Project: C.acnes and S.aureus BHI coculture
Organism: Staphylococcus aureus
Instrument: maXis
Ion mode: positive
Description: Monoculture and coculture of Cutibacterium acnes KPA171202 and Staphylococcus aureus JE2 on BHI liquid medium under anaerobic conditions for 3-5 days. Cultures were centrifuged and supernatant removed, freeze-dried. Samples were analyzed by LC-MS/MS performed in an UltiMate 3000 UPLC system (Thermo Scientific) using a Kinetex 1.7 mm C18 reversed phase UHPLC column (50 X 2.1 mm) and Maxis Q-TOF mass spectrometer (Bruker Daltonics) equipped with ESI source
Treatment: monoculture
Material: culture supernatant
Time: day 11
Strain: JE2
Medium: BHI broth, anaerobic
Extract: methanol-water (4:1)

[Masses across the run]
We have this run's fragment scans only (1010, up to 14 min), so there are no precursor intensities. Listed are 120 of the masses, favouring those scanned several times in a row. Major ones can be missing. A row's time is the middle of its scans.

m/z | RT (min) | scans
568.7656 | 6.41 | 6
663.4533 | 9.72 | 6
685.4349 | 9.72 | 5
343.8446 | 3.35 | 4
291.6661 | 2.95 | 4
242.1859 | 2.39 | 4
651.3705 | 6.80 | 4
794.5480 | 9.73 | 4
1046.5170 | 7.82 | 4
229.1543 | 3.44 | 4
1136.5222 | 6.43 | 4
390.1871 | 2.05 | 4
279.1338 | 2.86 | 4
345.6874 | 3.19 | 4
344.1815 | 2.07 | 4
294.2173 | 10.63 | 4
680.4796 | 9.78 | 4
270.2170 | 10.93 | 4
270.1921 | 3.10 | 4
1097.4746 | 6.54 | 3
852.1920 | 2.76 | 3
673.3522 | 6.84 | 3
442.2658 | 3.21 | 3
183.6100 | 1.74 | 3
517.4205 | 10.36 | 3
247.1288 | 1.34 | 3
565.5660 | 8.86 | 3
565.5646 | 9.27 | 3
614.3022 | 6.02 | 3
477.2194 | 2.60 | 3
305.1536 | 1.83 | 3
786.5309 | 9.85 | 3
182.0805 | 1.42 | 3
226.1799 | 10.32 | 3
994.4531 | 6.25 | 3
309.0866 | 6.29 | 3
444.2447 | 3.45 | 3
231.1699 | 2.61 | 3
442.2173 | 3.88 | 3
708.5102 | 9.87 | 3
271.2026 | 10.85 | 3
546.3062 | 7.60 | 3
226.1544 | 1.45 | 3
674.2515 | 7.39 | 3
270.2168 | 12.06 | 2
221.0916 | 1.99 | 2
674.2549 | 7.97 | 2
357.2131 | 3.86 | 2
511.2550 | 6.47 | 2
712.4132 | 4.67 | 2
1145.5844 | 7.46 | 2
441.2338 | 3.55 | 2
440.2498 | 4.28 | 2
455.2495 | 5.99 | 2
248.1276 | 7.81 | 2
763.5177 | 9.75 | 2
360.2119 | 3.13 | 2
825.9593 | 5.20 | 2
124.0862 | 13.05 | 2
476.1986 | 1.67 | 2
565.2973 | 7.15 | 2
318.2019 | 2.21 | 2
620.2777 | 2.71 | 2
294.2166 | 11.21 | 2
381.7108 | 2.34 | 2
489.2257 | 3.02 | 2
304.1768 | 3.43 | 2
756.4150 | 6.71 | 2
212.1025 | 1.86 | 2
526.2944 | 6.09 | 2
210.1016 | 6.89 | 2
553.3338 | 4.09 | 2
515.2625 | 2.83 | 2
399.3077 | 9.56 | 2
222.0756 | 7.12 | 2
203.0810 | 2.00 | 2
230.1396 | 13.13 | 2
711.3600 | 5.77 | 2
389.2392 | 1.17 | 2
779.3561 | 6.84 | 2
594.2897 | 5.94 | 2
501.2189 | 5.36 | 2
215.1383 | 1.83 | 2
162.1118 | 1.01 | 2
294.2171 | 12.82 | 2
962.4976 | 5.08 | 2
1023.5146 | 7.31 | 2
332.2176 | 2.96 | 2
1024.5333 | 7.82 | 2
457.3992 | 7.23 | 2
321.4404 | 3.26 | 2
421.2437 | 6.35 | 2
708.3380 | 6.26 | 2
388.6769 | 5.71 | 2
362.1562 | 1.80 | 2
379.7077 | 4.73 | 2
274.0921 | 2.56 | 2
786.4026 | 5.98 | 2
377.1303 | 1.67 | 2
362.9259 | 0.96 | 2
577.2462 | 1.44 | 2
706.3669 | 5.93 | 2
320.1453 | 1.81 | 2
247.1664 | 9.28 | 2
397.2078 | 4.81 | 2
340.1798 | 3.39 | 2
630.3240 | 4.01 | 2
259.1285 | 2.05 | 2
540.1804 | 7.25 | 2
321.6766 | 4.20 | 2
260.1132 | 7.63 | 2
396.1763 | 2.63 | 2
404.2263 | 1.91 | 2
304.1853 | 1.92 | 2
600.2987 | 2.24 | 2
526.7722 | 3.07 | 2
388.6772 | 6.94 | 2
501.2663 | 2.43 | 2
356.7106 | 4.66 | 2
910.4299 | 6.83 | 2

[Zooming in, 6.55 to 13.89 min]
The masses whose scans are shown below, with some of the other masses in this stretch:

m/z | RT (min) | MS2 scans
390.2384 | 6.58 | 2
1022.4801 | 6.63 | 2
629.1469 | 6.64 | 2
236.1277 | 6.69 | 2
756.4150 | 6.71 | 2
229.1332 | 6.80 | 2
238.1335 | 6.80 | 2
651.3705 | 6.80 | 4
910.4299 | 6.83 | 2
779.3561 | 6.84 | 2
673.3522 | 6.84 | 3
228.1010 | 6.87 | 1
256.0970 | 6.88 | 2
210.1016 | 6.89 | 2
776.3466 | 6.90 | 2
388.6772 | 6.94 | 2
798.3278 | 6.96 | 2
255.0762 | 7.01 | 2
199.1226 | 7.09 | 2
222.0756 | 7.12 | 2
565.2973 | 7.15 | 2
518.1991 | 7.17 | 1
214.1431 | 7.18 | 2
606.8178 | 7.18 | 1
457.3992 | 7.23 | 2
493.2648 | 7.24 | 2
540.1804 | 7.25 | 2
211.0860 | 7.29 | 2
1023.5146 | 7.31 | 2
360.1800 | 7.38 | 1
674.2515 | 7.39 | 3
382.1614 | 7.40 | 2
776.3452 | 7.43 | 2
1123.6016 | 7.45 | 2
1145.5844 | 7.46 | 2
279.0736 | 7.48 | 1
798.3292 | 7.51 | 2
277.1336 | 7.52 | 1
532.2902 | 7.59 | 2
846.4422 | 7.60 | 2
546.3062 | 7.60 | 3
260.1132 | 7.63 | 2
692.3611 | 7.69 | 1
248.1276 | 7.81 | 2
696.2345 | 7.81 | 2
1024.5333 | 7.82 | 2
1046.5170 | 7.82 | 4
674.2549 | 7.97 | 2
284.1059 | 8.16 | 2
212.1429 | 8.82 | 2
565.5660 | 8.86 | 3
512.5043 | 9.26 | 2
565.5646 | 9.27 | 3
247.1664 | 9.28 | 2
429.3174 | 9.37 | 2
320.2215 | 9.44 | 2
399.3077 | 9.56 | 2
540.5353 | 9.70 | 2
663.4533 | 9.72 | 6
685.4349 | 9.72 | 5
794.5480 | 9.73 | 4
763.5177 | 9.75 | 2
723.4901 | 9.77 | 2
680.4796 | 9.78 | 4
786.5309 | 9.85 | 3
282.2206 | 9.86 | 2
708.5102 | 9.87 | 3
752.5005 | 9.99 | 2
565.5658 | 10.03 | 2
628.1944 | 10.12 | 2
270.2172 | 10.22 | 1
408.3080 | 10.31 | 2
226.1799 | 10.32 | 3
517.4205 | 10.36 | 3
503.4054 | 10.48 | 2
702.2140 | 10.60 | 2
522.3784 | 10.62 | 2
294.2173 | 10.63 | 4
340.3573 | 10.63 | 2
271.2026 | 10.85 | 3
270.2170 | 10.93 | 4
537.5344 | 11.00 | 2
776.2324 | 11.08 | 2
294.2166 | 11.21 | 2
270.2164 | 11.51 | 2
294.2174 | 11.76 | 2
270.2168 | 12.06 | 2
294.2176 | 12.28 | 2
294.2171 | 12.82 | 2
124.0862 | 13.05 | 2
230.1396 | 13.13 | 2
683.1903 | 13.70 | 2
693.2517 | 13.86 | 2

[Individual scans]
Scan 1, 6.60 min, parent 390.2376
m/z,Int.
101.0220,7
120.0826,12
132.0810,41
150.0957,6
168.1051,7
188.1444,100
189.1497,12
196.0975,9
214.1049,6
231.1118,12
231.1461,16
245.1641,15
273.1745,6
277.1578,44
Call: Ion formula probably C21H32N3O4+.
Assigned peaks:
  101.0220 = C4H5O3+
  132.0810 = C9H10N+
  231.1118 = C13H15N2O2+
  245.1641 = C15H21N2O+
  277.1578 = C20H21O+

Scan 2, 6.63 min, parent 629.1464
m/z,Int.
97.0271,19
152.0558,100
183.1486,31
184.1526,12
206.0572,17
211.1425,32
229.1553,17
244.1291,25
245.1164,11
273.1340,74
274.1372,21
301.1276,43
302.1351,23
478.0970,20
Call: Ion formula probably C20H26N10O12P+. A better scan would help confirm this.
Chance of each structure for C20H25N10O12P [M+H]+:
  Nc1nc2c(ncn2C2OC(COP(=O)(O)OC3C(CO)OC(n4cnc5c(=O)[nH]c(N)nc54)C3O)C(O)C2O)c(=O)[nH]1 (0.24)
  Nc1nc2c(ncn2C2OC(COP(=O)(O)OC3C(O)C(CO)OC3n3cnc4c(=O)[nH]c(N)nc43)C(O)C2O)c(=O)[nH]1 (0.08)
  Nc1nc2c(ncn2C2OC(COP(=O)(O)OCC3OC(n4cnc5c(=O)[nH]c(N)nc54)C(O)C3O)C(O)C2O)c(=O)[nH]1 (0.04)
  Nc1nc2c(ncn2C2OC(CO)C(OP(=O)(O)OC3C(CO)OC(n4cnc5c(=O)[nH]c(N)nc54)C3O)C2O)c(=O)[nH]1 (0.03)
  not listed (0.61)
Assigned peaks:
  97.0271 = C5H5O2+
  152.0558 = C5H6N5O+
  183.1486 = C10H19N2O+
  229.1553 = C14H19N3+•
  478.0970 = C16H17N9O7P+

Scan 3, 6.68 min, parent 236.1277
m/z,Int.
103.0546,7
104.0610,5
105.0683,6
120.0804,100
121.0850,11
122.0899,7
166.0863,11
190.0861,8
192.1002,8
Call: [M+H]+ of C13H17NO3; best candidate, uncertain: Phe-C4:0, CCCC(=O)NC(Cc1ccccc1)C(=O)O. Class: Carboxylic acids and derivatives.
Chance of each structure for C13H17NO3 [M+H]+:
  Phe-C4:0, CCCC(=O)NC(Cc1ccccc1)C(=O)O (0.54)
  2-(2-methylpropanoylamino)-3-phenylpropanoic acid, CC(C)C(=O)NC(Cc1ccccc1)C(=O)O (0.06)
  not listed (0.40)
Assigned peaks:
  103.0546 = C8H7+
  120.0804 = C8H10N+
  166.0863 = C9H12NO2+ (loss of C4H6O)
  190.0861 = C11H12NO2+ (loss of C2H6O)
  192.1002 = C11H14NO2+ (loss of C2H4O)

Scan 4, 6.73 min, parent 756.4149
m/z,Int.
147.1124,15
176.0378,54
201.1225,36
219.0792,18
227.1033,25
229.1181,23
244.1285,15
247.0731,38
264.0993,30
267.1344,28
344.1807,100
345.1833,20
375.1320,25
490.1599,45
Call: Low-mass fragments fit 147.1124 C6H15N2O2+. No formula scored well. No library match.

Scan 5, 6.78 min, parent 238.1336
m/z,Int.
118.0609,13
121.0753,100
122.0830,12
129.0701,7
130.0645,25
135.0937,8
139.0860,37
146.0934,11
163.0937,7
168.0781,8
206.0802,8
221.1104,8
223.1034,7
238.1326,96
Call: Ion C15H16N3+, likely [M+H]+ of C15H15N3; structure open. A better scan would help confirm this.
Assigned peaks:
  121.0753 = C7H9N2+
  122.0830 = C7H10N2+•
  129.0701 = C10H9+
  130.0645 = C9H8N+
  238.1326 = precursor

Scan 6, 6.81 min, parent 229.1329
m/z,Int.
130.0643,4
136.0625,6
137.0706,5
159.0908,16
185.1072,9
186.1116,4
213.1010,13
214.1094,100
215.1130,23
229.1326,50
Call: Likely Aureusimine B, CC(C)c1ncc(Cc2ccccc2)[nH]c1=O (C14H16N2O, [M+H]+).
Chance of each structure for C14H16N2O [M+H]+:
  Aureusimine B, CC(C)c1ncc(Cc2ccccc2)[nH]c1=O (0.71)
  not listed (0.29)
Assigned peaks:
  130.0643 = C9H8N+ (loss of C5H9NO)
  137.0706 = C7H9N2O+ (loss of C7H8)
  159.0908 = C10H11N2+ (loss of C4H6O)
  185.1072 = C12H13N2+ (loss of C2H4O)
  213.1010 = C13H13N2O+ (loss of CH4)
  214.1094 = C13H14N2O+•
  229.1326 = precursor

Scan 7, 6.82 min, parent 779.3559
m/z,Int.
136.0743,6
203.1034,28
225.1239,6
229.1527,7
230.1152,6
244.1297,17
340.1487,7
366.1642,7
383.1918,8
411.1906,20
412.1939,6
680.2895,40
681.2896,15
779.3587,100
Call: Ion formula probably C37H52N6NaO11+. Another ion of the same compound would help confirm this.
Assigned peaks:
  136.0743 = C8H10NO+
  225.1239 = C14H18NaO+
  229.1527 = C11H21N2O3+
  230.1152 = C12H14N4O+•
  244.1297 = C13H19NNaO2+
  340.1487 = C15H22N3O6+
  366.1642 = C17H24N3O6+
  779.3587 = precursor

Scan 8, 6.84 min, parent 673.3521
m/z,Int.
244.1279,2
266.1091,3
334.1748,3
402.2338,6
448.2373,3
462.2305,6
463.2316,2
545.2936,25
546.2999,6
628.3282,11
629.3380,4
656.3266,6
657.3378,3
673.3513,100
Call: Ion C31H50N6NaO9+, likely [M+Na]+ of C31H50N6O9; structure open.
Assigned peaks:
  244.1279 = C10H18N3O4+
  628.3282 = C30H47N5NaO8+ (loss of CH3NO)
  629.3380 = C30H48N5NaO8+•
  656.3266 = C31H47N5NaO9+ (loss of NH3)
  673.3513 = precursor

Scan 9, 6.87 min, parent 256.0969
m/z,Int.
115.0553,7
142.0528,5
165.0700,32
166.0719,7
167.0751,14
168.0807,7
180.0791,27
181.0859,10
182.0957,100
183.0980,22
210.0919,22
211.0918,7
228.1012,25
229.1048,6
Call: Ion formula probably C15H14NO3+. A better scan would help confirm this.
Chance of each structure for C15H13NO3 [M+H]+:
  O=Cc1ccc2n1C(Cc1ccccc1)C(=O)OC2 (0.20)
  not listed (0.80)
Assigned peaks:
  165.0700 = C13H9+ (loss of C2H5NO3)
  180.0791 = C13H10N+ (loss of C2H4O3)
  182.0957 = C13H12N+ (loss of C2H2O3)
  228.1012 = C14H14NO2+ (loss of CO)

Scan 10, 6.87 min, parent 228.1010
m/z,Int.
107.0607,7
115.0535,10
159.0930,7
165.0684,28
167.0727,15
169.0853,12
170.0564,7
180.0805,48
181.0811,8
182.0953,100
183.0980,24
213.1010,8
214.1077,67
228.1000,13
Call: Ion C14H14NO2+, likely [M+H]+ of C14H13NO2; structure open.
Chance of each structure for C14H13NO2 [M+H]+:
  2-(2-anilinophenyl)acetic acid, O=C(O)Cc1ccccc1Nc1ccccc1 (0.42)
  1,2,3,4-tetrahydrobenzo[f]quinoline-3-carboxylic acid, O=C(O)C1CCc2c(ccc3ccccc23)N1 (0.05)
  not listed (0.53)
Assigned peaks:
  115.0535 = C9H7+
  165.0684 = C13H9+ (loss of CH5NO2)
  167.0727 = C12H9N+•
  180.0805 = C13H10N+ (loss of CH4O2)
  182.0953 = C13H12N+ (loss of CH2O2)
  228.1000 = precursor

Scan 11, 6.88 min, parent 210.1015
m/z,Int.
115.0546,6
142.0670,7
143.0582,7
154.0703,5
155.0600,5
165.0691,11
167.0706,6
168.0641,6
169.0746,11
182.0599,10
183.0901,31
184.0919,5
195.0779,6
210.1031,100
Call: Ion formula probably C13H12N3+. A better scan would help confirm this.

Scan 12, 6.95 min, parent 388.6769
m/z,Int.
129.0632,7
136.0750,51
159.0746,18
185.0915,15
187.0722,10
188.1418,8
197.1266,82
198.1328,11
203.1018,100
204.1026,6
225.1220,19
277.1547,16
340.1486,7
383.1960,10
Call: Low-mass fragments fit 136.0750 C8H10NO+. No formula scored well. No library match.

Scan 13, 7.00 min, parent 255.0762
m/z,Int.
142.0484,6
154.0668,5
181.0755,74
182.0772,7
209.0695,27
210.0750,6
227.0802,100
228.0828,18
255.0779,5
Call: Losses from the precursor: CO to 227.0802, CH2O2 to 209.0695, C2H2O3 to 181.0755. Tentative formulas, best first: C14H11N2O3+, score 0.88. The first would be C14H10N2O3 as [M+H]+. If C14H11N2O3+: assigned ions: 227.0802 C13H11N2O2+, 209.0695 C13H9N2O+, 181.0755 C12H9N2+. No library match.

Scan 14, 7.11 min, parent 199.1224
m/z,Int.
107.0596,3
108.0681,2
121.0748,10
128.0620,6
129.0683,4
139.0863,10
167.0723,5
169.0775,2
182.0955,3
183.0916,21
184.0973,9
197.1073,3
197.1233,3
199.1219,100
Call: Ion C13H15N2+, likely [M+H]+ of C13H14N2; structure open.
Chance of each structure for C13H14N2 [M+H]+:
  3-benzyl-2,5-dimethylpyrazine, Cc1cnc(C)c(Cc2ccccc2)n1 (0.15)
  2-benzyl-3,5-dimethylpyrazine, Cc1cnc(Cc2ccccc2)c(C)n1 (0.07)
  5-benzyl-2,3-dimethylpyrazine, Cc1ncc(Cc2ccccc2)nc1C (0.07)
  not listed (0.71)
Assigned peaks:
  107.0596 = C6H7N2+ (loss of C7H8)
  108.0681 = C6H8N2+•
  121.0748 = C7H9N2+ (loss of C6H6)
  128.0620 = C10H8+•
  167.0723 = C12H9N+•
  182.0955 = C13H12N+ (loss of NH3)
  183.0916 = C12H11N2+ (loss of CH4)
  199.1219 = precursor

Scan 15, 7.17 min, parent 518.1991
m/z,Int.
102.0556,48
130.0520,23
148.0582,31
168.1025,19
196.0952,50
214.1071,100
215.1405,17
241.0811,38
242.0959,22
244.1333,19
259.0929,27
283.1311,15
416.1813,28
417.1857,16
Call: Ion formula probably C21H32N3O12+. A better scan would help confirm this.
Assigned peaks:
  130.0520 = C8H6N2+•
  196.0952 = C10H14NO3+
  214.1071 = C10H16NO4+
  215.1405 = C13H17N3+•
  241.0811 = C10H13N2O5+
  242.0959 = C18H12N+
  259.0929 = C13H13N3O3+•
  283.1311 = C18H19O3+
  417.1857 = C18H29N2O9+

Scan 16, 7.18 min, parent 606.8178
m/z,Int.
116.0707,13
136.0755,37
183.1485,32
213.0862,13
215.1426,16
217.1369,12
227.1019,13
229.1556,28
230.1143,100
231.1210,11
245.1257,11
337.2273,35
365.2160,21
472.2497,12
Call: Low-mass fragments fit 136.0755 C8H10NO+, 116.0707 C5H10NO2+. No formula scored well. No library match.

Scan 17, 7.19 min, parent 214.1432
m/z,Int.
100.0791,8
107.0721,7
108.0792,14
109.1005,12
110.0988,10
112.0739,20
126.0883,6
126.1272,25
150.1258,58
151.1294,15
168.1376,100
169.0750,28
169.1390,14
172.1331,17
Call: Ion formula probably C11H20NO3+. The call may need more than this one scan.

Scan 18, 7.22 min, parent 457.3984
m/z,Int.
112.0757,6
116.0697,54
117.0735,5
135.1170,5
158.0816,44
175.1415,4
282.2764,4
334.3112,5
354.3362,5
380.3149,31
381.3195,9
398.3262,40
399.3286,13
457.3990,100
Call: Ion formula C26H53N2O4+; adduct and structure open. A better scan would help confirm this.
Assigned peaks:
  112.0757 = C6H10NO+
  116.0697 = C5H10NO2+
  135.1170 = C10H15+
  354.3362 = C22H44NO2+
  380.3149 = C23H42NO3+
  398.3262 = C23H44NO4+ (loss of C3H9N)
  457.3990 = precursor

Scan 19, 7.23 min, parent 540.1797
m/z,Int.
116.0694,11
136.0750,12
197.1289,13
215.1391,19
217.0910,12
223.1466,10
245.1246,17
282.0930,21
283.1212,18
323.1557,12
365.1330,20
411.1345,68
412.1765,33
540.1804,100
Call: Ion formula probably C21H31N3NaO12+. Another ion of the same compound would help confirm this.
Assigned peaks:
  116.0694 = C5H10NO2+
  136.0750 = C8H10NO+
  215.1391 = C13H20NaO+
  223.1466 = C17H19+
  245.1246 = C12H18N2NaO2+
  283.1212 = C20H15N2+
  323.1557 = C14H24N2NaO5+
  411.1345 = C16H24N2NaO9+
  540.1804 = precursor

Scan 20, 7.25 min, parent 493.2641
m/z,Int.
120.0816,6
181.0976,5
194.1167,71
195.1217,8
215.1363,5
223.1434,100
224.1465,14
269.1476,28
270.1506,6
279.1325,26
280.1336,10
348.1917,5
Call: Ion C24H37N4O7+, likely [M+H]+ of C24H36N4O7; structure open.
Assigned peaks:
  194.1167 = C11H16NO2+
  223.1434 = C12H19N2O2+
  269.1476 = C13H21N2O4+
  279.1325 = C14H19N2O4+

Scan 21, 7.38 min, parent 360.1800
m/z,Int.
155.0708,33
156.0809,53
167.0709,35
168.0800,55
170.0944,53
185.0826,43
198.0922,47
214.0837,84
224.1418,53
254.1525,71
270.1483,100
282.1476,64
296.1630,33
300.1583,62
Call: Ion C20H26NO5+, likely [M+H]+ of C20H25NO5; structure open.
Assigned peaks:
  156.0809 = C11H10N+
  168.0800 = C12H10N+
  185.0826 = C12H11NO+•
  224.1418 = C16H18N+
  254.1525 = C17H20NO+
  270.1483 = C17H20NO2+ (loss of C3H6O3)
  282.1476 = C18H20NO2+ (loss of C2H6O3)
  296.1630 = C19H22NO2+ (loss of CH2O2 + H2O)
  300.1583 = C18H22NO3+ (loss of C2H4O2)

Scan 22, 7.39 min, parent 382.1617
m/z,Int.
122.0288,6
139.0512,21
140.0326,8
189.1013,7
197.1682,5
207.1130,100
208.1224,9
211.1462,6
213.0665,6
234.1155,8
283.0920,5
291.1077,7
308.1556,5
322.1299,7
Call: Elutes with scan 21, and the two masses fit one molecule, C20H25NO5, as [M+H]+ there and [M+Na]+ here. That would make the ion C20H25NNaO5+.
Assigned peaks:
  140.0326 = C6H6NO3+
  211.1462 = C16H19+
  283.0920 = C15H16NaO4+ (loss of C5H9NO)

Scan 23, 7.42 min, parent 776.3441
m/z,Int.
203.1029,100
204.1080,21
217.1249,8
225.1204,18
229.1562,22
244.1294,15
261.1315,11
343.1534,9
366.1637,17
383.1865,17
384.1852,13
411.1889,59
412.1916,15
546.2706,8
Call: Ion C35H50N7O13+, likely [M+H]+ of C35H49N7O13; structure open. A better scan would help confirm this.
Assigned peaks:
  203.1029 = C9H11N6+
  229.1562 = C14H19N3+•
  244.1294 = C11H14N7+
  261.1315 = C12H21O6+
  366.1637 = C17H24N3O6+
  411.1889 = C23H27N2O5+

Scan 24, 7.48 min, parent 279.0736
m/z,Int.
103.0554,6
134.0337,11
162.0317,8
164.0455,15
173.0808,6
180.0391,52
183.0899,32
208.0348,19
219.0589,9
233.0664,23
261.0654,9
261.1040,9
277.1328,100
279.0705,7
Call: Ion formula probably C14H12N2NaO3+. Another ion of the same compound would help confirm this. Some main peaks are unassigned, so the spectrum may be mixed.

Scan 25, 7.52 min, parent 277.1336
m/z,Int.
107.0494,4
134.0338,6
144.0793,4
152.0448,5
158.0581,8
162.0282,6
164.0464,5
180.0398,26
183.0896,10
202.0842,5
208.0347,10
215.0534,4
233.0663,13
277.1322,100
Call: Ion formula probably C18H17N2O+. A better scan would help confirm this.

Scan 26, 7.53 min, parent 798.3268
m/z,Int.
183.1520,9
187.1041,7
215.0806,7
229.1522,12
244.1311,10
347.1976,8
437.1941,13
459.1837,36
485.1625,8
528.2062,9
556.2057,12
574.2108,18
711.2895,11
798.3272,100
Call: Appears at about the same time as scan 23, and the two masses fit one molecule, C35H49N7O13, as [M+H]+ there and [M+Na]+ here. So this ion is probably C35H49N7NaO13+.
Assigned peaks:
  187.1041 = C6H16N2NaO3+
  215.0806 = C12H11N2O2+
  711.2895 = C32H44N6NaO11+ (loss of C3H5NO2)
  798.3272 = precursor

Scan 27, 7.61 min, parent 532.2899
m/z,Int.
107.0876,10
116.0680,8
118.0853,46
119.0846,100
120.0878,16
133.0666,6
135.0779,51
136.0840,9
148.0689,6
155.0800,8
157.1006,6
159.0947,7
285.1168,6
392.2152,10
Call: Low-mass fragments fit 157.1006 C12H13+, 119.0846 C9H11+, 118.0853 C5H12NO2+. No formula scored well. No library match.

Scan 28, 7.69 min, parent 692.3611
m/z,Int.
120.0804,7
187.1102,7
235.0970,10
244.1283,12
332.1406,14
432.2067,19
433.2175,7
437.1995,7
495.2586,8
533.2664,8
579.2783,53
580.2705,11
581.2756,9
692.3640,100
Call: Ion C35H51N5NaO8+, likely [M+Na]+ of C35H51N5O8; structure open. Another ion of the same compound would help confirm this.
Assigned peaks:
  120.0804 = C8H10N+
  187.1102 = C13H15O+
  235.0970 = C14H11N4+
  244.1283 = C10H18N3O4+
  533.2664 = C25H40N3NaO8+•
  580.2705 = C28H39N5NaO7+
  692.3640 = precursor

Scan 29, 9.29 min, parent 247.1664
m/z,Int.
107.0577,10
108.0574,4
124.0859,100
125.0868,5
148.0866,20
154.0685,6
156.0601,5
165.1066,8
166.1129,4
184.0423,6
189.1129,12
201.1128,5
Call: Ion formula probably C12H19N6+. A better scan would help confirm this.
Assigned peaks:
  124.0859 = C6H10N3+
  148.0866 = C8H10N3+ (loss of C4H9N3)
  189.1129 = C10H13N4+ (loss of C2H6N2)
  201.1128 = C11H13N4+ (loss of CH6N2)

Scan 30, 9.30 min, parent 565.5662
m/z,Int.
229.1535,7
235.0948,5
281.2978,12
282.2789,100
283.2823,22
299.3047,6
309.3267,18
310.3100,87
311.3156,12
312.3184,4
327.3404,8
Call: Likely N-[2-(hexadecanoylamino)ethyl]octadecanamide, CCCCCCCCCCCCCCCCCC(=O)NCCNC(=O)CCCCCCCCCCCCCCC or a close isomer (C36H72N2O2, [M+H]+). Class: Fatty Acyls. A better scan would help confirm this.
Assigned peaks:
  282.2789 = C18H36NO+
  299.3047 = C18H39N2O+
  310.3100 = C20H40NO+

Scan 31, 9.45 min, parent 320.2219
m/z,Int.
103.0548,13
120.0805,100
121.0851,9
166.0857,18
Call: Ion C19H30NO3+, likely [M+H]+ of C19H29NO3; structure open. Class: Carboxylic acids and derivatives. A better scan would help confirm this.
Assigned peaks:
  120.0805 = C8H10N+
  166.0857 = C9H12NO2+

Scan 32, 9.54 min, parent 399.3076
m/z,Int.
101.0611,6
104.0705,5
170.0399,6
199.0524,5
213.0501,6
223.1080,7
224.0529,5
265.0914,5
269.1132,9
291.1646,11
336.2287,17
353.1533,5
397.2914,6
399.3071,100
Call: Ion formula C21H44NaO5+; adduct and structure open. Another ion of the same compound would help confirm this.

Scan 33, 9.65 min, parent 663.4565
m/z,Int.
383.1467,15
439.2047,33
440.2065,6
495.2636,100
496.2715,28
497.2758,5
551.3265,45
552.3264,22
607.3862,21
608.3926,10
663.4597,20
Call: Likely Tris(2,4-di-tert-butylphenyl)phosphate, CC(C)(C)c1ccc(OP(=O)(Oc2ccc(C(C)(C)C)cc2C(C)(C)C)Oc2ccc(C(C)(C)C)cc2C(C)(C)C)c(C(C)(C)C)c1 (C42H63O4P, [M+H]+).
Chance of each structure for C42H63O4P [M+H]+:
  Tris(2,4-di-tert-butylphenyl)phosphate, CC(C)(C)c1ccc(OP(=O)(Oc2ccc(C(C)(C)C)cc2C(C)(C)C)Oc2ccc(C(C)(C)C)cc2C(C)(C)C)c(C(C)(C)C)c1 (0.82)
  not listed (0.18)
Assigned peaks:
  495.2636 = C30H40O4P+
  496.2715 = C30H41O4P+•
  551.3265 = C34H48O4P+
  607.3862 = C38H56O4P+ (loss of C4H8)

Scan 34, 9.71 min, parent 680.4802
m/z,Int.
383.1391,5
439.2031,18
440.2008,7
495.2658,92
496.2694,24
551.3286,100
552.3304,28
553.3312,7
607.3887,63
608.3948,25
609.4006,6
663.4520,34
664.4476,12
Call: Comes out with scan 33, and the two masses fit one molecule, C42H63O4P, as [M+H]+ there and [M+NH4]+ here. So this ion is probably C42H67NO4P+.
Assigned peaks:
  383.1391 = C22H24O4P+
  439.2031 = C26H32O4P+
  495.2658 = C30H40O4P+
  607.3887 = C38H56O4P+ (loss of C4H11N)
  663.4520 = C42H64O4P+ (loss of NH3)
  664.4476 = C41H63NO4P+ (loss of CH4)

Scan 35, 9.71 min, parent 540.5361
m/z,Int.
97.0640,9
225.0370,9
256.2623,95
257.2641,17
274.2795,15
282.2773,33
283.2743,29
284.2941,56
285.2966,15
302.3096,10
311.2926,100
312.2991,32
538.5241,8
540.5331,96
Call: Ion formula probably C34H70NO3+. A better scan would help confirm this.
Assigned peaks:
  97.0640 = C6H9O+
  256.2623 = C16H34NO+
  282.2773 = C18H36NO+
  284.2941 = C18H38NO+
  311.2926 = C20H39O2+
  540.5331 = precursor

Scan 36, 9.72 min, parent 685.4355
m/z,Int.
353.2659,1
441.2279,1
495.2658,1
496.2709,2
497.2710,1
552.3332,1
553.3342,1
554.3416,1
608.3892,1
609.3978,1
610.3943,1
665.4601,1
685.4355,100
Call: Comes out with scan 33, and the two masses fit one molecule, C42H63O4P, as [M+H]+ there and [M+Na]+ here. So this ion is probably C42H63NaO4P+.

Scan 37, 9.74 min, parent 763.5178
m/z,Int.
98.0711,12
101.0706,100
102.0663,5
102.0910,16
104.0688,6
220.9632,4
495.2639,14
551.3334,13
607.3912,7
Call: Low-mass fragments fit 102.0910 C5H12NO+, 101.0706 C4H9N2O+. No formula scored well. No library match.

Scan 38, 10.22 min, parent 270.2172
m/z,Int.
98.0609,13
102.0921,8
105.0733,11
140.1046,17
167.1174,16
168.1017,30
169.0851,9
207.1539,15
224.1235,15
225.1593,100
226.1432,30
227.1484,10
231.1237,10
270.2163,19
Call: Ion C14H28N3O2+, likely [M+H]+ of C14H27N3O2; structure open.
Assigned peaks:
  167.1174 = C9H15N2O+
  168.1017 = C9H14NO2+
  225.1593 = C12H21N2O2+ (loss of C2H7N)
  270.2163 = precursor

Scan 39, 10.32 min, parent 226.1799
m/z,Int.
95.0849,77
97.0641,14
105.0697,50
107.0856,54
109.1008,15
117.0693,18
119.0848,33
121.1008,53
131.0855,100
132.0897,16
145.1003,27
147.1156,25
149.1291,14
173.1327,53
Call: Ion formula C13H24NO2+; adduct and structure open.
Assigned peaks:
  95.0849 = C7H11+
  97.0641 = C6H9O+
  105.0697 = C8H9+
  107.0856 = C8H11+
  109.1008 = C8H13+
  117.0693 = C9H9+
  119.0848 = C9H11+
  121.1008 = C9H13+
  131.0855 = C10H11+
  145.1003 = C11H13+
  147.1156 = C11H15+

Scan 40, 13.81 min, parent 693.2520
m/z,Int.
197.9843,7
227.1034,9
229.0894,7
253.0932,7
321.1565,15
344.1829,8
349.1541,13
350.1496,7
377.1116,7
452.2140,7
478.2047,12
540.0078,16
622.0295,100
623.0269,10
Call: No formula scored well. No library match.

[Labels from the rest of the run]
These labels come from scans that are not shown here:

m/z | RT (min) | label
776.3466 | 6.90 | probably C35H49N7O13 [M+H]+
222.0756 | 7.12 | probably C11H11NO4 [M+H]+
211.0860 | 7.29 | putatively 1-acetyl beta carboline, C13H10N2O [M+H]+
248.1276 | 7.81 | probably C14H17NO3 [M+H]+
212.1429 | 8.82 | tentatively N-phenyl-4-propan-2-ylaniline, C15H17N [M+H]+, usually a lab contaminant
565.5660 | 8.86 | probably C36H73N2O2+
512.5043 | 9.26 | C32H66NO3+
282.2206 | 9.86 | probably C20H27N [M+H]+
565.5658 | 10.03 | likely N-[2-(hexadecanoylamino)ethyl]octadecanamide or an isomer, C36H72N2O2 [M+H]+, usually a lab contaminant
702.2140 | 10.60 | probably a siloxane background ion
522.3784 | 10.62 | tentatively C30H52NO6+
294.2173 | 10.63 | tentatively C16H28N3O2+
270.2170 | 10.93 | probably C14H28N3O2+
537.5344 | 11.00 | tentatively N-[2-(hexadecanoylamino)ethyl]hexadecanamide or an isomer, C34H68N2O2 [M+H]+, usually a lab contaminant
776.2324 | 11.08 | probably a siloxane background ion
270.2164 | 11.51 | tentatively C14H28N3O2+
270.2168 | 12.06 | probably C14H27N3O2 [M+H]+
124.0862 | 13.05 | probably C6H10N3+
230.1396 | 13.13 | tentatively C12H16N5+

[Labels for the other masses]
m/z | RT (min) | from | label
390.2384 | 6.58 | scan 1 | tentatively C21H32N3O4+
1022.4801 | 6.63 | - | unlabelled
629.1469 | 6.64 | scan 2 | tentatively C20H26N10O12P+
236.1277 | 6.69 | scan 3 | tentatively Phe-C4:0, C13H17NO3 [M+H]+
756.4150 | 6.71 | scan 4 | unlabelled
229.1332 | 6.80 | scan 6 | likely Aureusimine B, C14H16N2O [M+H]+
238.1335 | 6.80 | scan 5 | probably C15H15N3 [M+H]+
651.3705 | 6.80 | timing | probably [M+H]+ of the molecule that gives 673.3522 (C31H50N6O9)
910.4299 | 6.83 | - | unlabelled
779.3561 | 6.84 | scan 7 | tentatively C37H52N6NaO11+
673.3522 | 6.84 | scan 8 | probably C31H50N6O9 [M+Na]+
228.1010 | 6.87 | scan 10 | probably C14H13NO2 [M+H]+
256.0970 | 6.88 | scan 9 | tentatively C15H14NO3+
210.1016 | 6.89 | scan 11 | tentatively C13H12N3+
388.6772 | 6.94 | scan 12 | unlabelled
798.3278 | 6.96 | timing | probably [M+Na]+ of the molecule that gives 776.3466 (C35H49N7O13)
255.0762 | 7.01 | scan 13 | unlabelled
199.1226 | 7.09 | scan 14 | probably C13H14N2 [M+H]+
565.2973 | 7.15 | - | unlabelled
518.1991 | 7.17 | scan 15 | tentatively C21H32N3O12+
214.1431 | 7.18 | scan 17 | tentatively C11H20NO3+
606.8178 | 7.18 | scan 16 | unlabelled
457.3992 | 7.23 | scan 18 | probably C26H53N2O4+
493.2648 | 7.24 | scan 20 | probably C24H36N4O7 [M+H]+
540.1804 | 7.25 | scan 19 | tentatively C21H31N3NaO12+
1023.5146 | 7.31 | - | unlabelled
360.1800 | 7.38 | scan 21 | probably C20H25NO5 [M+H]+
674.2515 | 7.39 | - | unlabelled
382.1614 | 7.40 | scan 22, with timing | probably [M+Na]+ of the molecule that gives 360.1800 (C20H25NO5)
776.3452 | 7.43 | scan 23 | probably C35H49N7O13 [M+H]+
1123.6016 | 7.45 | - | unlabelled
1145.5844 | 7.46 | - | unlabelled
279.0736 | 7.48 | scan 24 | tentatively C14H12N2NaO3+ (the spectrum may be mixed)
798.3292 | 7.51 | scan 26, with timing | probably [M+Na]+ of the molecule that gives 776.3452 (C35H49N7O13)
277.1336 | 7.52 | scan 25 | tentatively C18H17N2O+
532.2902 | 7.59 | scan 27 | unlabelled
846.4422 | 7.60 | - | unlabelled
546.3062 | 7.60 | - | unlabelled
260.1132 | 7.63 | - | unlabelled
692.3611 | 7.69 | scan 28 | probably C35H51N5O8 [M+Na]+
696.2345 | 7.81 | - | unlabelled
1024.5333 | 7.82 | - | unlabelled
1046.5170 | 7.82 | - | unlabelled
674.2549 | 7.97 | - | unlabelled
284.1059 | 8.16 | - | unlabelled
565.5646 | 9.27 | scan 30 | likely N-[2-(hexadecanoylamino)ethyl]octadecanamide or an isomer, C36H72N2O2 [M+H]+, usually a lab contaminant
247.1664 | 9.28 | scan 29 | tentatively C12H19N6+
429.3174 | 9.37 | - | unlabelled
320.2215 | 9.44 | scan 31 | probably C19H29NO3 [M+H]+
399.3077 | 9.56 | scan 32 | probably C21H44NaO5+
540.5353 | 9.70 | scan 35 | tentatively C34H70NO3+
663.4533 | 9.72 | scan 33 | likely Tris(2,4-di-tert-butylphenyl)phosphate, C42H63O4P [M+H]+, usually a lab contaminant
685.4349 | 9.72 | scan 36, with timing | probably [M+Na]+ of the molecule that gives 663.4533 (likely Tris(2,4-di-tert-butylphenyl)phosphate), usually a lab contaminant
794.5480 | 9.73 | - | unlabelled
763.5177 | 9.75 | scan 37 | unlabelled
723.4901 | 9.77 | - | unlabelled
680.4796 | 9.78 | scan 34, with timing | probably [M+NH4]+ of the molecule that gives 663.4533 (likely Tris(2,4-di-tert-butylphenyl)phosphate), usually a lab contaminant
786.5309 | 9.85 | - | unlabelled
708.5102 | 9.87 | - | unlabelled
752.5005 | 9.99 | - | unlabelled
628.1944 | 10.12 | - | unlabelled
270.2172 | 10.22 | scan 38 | probably C14H27N3O2 [M+H]+
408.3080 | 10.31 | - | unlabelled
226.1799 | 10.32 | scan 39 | C13H24NO2+
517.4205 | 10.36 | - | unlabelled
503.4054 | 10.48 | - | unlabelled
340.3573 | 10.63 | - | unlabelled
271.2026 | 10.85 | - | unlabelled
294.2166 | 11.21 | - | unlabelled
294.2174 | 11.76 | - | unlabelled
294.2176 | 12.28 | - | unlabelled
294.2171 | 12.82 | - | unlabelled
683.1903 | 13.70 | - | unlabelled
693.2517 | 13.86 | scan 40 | unlabelled

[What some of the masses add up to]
- At 6.84 min, 2 masses probably come from one molecule, C31H50N6O9: 673.3522 [M+Na]+ and 651.3705 [M+H]+.
- At 6.90 min, 2 masses probably come from one molecule, C35H49N7O13: 776.3466 [M+H]+ and 798.3278 [M+Na]+.
- At 7.38 min, 2 masses probably come from one molecule, C20H25NO5: 360.1800 [M+H]+ and 382.1614 [M+Na]+.
- At 7.43 min, 2 masses probably come from one molecule, C35H49N7O13: 776.3452 [M+H]+ and 798.3292 [M+Na]+.
- At 9.72 min, 3 masses probably come from one molecule, likely Tris(2,4-di-tert-butylphenyl)phosphate (C42H63O4P), usually a lab contaminant: 663.4533 [M+H]+, 685.4349 [M+Na]+ and 680.4796 [M+NH4]+.